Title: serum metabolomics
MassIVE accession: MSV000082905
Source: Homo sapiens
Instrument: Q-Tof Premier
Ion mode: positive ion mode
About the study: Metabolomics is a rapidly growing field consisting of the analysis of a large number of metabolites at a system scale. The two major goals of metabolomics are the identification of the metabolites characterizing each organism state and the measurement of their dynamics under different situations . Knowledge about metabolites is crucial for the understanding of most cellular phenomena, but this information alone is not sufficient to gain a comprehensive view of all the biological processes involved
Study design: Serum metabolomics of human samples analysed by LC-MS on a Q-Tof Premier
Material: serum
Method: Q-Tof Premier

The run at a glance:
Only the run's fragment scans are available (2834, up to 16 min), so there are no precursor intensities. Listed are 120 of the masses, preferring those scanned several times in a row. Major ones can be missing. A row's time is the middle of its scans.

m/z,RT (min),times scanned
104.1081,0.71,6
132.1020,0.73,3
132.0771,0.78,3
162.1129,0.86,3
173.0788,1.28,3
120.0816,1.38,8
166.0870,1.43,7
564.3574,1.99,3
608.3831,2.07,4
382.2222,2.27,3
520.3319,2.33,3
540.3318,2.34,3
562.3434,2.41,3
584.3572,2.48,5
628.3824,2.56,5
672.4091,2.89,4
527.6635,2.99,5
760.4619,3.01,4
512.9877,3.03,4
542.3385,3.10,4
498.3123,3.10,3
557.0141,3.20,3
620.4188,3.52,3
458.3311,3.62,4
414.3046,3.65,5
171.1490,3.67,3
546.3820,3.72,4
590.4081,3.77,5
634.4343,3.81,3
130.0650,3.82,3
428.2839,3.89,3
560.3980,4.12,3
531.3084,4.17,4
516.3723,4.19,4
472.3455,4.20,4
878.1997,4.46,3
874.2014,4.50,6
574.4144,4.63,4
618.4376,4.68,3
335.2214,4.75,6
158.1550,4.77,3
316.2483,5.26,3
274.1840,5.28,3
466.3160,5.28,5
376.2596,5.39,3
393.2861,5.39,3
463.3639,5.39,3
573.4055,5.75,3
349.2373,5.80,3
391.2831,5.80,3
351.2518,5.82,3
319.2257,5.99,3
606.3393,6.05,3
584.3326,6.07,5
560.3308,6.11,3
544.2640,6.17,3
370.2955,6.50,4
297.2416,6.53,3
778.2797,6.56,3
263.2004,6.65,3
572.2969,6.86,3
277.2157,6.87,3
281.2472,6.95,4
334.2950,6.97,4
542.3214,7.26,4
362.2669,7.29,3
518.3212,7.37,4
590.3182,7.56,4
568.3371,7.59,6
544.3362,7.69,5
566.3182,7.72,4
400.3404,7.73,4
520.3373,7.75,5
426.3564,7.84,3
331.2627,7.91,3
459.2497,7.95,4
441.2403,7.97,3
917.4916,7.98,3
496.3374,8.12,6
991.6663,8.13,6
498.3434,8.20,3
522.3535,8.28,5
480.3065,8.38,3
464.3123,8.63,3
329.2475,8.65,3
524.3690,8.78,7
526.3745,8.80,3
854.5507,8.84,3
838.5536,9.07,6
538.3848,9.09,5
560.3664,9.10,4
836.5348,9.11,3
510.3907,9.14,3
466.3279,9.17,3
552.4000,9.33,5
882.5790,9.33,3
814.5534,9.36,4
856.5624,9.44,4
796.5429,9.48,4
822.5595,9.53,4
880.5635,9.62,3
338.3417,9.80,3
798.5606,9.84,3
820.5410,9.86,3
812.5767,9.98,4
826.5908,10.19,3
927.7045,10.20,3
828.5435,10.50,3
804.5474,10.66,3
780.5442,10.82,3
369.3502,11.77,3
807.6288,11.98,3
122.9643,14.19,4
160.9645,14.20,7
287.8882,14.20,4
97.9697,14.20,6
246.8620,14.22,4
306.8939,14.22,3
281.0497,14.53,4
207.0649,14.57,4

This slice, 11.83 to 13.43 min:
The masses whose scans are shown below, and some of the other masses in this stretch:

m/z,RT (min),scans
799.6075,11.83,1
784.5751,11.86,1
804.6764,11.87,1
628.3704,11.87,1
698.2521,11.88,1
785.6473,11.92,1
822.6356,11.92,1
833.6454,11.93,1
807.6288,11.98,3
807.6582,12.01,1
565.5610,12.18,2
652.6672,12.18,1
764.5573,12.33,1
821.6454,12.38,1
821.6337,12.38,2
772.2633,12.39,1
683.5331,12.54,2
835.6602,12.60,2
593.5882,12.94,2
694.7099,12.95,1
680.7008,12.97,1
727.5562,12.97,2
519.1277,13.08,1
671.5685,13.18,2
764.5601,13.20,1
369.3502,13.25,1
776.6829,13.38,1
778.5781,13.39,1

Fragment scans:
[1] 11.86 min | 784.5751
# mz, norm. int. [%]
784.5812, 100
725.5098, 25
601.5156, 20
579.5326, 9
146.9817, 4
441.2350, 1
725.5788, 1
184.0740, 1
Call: Best ion formula, uncertain: C42H84NNaO8P+. (p = 0.63).
Fragment ions: 146.9817 = C2H5NaO4P+; 725.5098 = C39H75NaO8P+; 784.5812 = C42H84NNaO8P+ (precursor)

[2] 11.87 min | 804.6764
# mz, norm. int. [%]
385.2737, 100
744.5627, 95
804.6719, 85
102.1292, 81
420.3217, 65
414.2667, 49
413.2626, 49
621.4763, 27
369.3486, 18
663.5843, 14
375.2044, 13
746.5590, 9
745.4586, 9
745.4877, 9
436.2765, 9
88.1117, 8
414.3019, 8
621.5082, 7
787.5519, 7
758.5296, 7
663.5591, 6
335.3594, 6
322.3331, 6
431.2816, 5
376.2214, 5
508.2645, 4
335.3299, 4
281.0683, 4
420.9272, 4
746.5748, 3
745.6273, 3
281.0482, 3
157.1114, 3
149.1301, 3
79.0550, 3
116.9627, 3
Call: By mass alone: 102.1292 C6H16N+, 88.1117 C5H14N+. No formula scored well. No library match.

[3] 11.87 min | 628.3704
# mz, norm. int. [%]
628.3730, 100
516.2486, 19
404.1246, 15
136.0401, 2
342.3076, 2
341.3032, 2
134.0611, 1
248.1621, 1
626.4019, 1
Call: Level 2: Bemotrizinol | C38H49N3O5 | [M+H]+ | CCCCC(CC)COc1ccc(-c2nc(-c3ccc(OC)cc3)nc(-c3ccc(OCC(CC)CCCC)cc3O)n2)c(O)c1.
Fragment ions: 134.0611 = C8H8NO+; 136.0401 = C7H6NO2+; 248.1621 = C10H22N3O4+; 404.1246 = C22H18N3O5+; 516.2486 = C30H34N3O5+; 628.3730 = C38H50N3O5+ (precursor)

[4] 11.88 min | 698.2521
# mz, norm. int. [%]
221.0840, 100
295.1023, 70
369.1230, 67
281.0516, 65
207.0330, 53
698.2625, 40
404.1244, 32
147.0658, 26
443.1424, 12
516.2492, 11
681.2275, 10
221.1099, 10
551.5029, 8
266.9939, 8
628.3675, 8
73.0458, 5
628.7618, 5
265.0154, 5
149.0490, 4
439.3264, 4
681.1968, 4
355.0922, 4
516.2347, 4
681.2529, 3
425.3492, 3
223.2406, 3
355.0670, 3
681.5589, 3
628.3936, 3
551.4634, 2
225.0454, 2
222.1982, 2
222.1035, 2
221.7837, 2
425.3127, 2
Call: Reads as siloxane background ion. (p = 0.95)

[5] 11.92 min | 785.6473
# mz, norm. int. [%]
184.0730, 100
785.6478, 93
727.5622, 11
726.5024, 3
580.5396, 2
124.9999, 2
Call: sphingomyelin; SM 40:2;O2; C45H89N2O6P; [M+H]+.
Fragment ions: 184.0730 = C5H15NO4P+; 785.6478 = C45H90N2O6P+ (precursor)

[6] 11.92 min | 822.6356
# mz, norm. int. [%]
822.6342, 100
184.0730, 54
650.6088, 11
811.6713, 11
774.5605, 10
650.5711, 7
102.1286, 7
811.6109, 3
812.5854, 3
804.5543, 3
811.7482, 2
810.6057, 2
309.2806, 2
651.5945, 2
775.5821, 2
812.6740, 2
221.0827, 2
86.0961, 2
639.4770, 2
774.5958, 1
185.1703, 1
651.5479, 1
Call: Lipid: PC O-40:5 (C48H88NO7P, [M+H]+). Sum composition; the individual chains are not resolved.
Fragment ions: 102.1286 = C6H16N+; 184.0730 = C5H15NO4P+; 309.2806 = C20H37O2+; 650.6088 = C41H80NO4+; 822.6342 = C48H89NO7P+ (precursor)

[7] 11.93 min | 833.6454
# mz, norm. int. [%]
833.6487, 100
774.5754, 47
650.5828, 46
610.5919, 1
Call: Lipid SM 42:3;O2 (C47H91N2O6P, [M+Na]+); chains and positions are not fixed. (p = 0.97).
Fragment ions: 774.5754 = C44H82NNaO6P+; 833.6487 = C47H91N2NaO6P+ (precursor)

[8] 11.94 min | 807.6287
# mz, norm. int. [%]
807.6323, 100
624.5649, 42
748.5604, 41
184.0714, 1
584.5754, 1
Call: Comes out with scan 5, and together they fit one molecule, C45H89N2O6P, as [M+H]+ there and [M+Na]+ here. A weak lead: SM 40:2;O2, C45H89N2O6P, [M+Na]+. (p = 0.50).
Fragment ions: 748.5604 = C42H80NNaO6P+; 807.6323 = C45H89N2NaO6P+ (precursor)

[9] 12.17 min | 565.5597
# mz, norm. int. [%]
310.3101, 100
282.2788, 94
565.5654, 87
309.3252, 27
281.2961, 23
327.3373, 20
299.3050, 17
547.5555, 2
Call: Likely N-[2-(hexadecanoylamino)ethyl]octadecanamide, CCCCCCCCCCCCCCCCCC(=O)NCCNC(=O)CCCCCCCCCCCCCCC or a close isomer (C36H72N2O2, [M+H]+). (p = 0.73).
Fragment ions: 281.2961 = C18H37N2+; 282.2788 = C18H36NO+; 299.3050 = C18H39N2O+; 309.3252 = C20H41N2+; 310.3101 = C20H40NO+; 327.3373 = C20H43N2O+; 565.5654 = C36H73N2O2+ (precursor)

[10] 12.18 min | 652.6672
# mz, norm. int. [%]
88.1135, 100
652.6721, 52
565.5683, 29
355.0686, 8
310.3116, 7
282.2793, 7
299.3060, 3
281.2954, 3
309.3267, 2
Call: By mass alone: 88.1135 C5H14N+. Ranked ion formulas (unconfirmed): C41H86N3O2+, score 0.11. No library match.

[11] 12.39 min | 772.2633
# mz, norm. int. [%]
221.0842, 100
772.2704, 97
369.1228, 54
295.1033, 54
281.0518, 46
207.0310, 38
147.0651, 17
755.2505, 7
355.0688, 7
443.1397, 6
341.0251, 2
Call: Reads as siloxane background ion. (p = 0.95)

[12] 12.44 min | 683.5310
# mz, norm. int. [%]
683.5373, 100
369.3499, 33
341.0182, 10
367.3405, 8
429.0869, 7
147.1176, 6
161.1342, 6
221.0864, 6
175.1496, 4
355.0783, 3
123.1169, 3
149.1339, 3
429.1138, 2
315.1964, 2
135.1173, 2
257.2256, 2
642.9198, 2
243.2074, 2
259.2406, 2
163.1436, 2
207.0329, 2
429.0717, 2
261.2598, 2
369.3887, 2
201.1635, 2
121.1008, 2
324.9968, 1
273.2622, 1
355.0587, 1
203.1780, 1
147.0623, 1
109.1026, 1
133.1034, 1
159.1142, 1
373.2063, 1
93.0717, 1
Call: By mass alone: 163.1436 C7H19N2O2+, 161.1342 C12H17+, 149.1339 C11H17+, 147.1176 C11H15+, 135.1173 C10H15+. No formula scored well. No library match.

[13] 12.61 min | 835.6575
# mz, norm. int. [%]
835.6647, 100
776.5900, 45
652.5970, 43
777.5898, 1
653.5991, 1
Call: Likely the lipid SM 42:2;O2 (C47H93N2O6P, [M+Na]+). This scan alone may not settle the call. (p = 0.80).
Fragment ions: 776.5900 = C44H84NNaO6P+; 835.6647 = C47H93N2NaO6P+ (precursor)

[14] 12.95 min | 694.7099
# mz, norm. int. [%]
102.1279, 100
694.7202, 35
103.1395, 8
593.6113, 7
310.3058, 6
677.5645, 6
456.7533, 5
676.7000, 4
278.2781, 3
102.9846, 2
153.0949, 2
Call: Ranked ion formulas (unconfirmed): C45H92NO3+, score 0.59. The first would be C45H91NO3 as [M+H]+. Under C45H92NO3+: fragment formulas: 676.7000 C45H90NO2+, 102.1279 C6H16N+. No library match.

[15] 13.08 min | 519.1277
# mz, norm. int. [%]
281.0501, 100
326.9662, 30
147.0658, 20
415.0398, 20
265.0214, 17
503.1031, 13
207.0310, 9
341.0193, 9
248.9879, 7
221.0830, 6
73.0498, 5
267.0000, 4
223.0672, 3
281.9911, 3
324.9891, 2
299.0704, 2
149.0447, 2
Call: Reads as siloxane background ion. (p = 0.95)

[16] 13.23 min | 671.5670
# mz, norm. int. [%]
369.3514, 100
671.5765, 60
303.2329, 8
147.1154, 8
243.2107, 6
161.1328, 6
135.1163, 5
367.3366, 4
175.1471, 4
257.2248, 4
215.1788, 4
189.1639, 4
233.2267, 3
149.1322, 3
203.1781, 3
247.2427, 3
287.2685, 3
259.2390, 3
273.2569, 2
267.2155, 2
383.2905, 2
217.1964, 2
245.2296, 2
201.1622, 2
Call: Likely the lipid CE 20:5 (C47H74O2, [M+H]+). (p = 0.74).
Fragment ions: 135.1163 = C10H15+; 161.1328 = C12H17+; 243.2107 = C18H27+; 303.2329 = C20H31O2+; 367.3366 = C27H43+; 369.3514 = C27H45+; 671.5765 = C47H75O2+ (precursor)

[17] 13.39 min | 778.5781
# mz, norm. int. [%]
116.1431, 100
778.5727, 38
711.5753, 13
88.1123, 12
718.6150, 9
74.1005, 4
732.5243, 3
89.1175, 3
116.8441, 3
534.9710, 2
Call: By mass alone: 116.1431 C7H18N+, 88.1123 C5H14N+. No formula scored well. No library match.

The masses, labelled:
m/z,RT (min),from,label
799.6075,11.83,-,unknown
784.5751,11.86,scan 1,tentatively C42H84NNaO8P+
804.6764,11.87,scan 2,unknown
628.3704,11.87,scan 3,"putatively Bemotrizinol, C38H49N3O5 [M+H]+, usually a lab contaminant"
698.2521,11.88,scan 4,probably a siloxane background ion
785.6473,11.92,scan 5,"SM 40:2;O2, C45H89N2O6P [M+H]+"
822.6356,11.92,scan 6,"PC O-40:5, C48H88NO7P [M+H]+"
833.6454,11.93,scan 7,"SM 42:3;O2, C47H91N2O6P [M+Na]+"
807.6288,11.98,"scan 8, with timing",probably [M+Na]+ of the molecule that gives 785.6473 (SM 40:2;O2)
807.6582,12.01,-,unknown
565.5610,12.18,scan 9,"likely N-[2-(hexadecanoylamino)ethyl]octadecanamide or an isomer, C36H72N2O2 [M+H]+, usually a lab contaminant"
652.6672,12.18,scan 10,unknown
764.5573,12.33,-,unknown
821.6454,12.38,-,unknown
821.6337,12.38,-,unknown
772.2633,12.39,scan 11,probably a siloxane background ion
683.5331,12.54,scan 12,unknown
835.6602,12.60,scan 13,"likely SM 42:2;O2, C47H93N2O6P [M+Na]+"
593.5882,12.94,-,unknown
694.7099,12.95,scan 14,unknown
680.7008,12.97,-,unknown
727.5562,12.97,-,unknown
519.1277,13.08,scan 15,probably a siloxane background ion
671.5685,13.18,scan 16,"likely CE 20:5, C47H74O2 [M+H]+"
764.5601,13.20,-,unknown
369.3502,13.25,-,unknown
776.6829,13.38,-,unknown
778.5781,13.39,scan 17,unknown

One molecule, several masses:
- At 11.92 min, 2 masses probably come from one molecule, SM 40:2;O2 (C45H89N2O6P): 785.6473 [M+H]+ and 807.6288 [M+Na]+.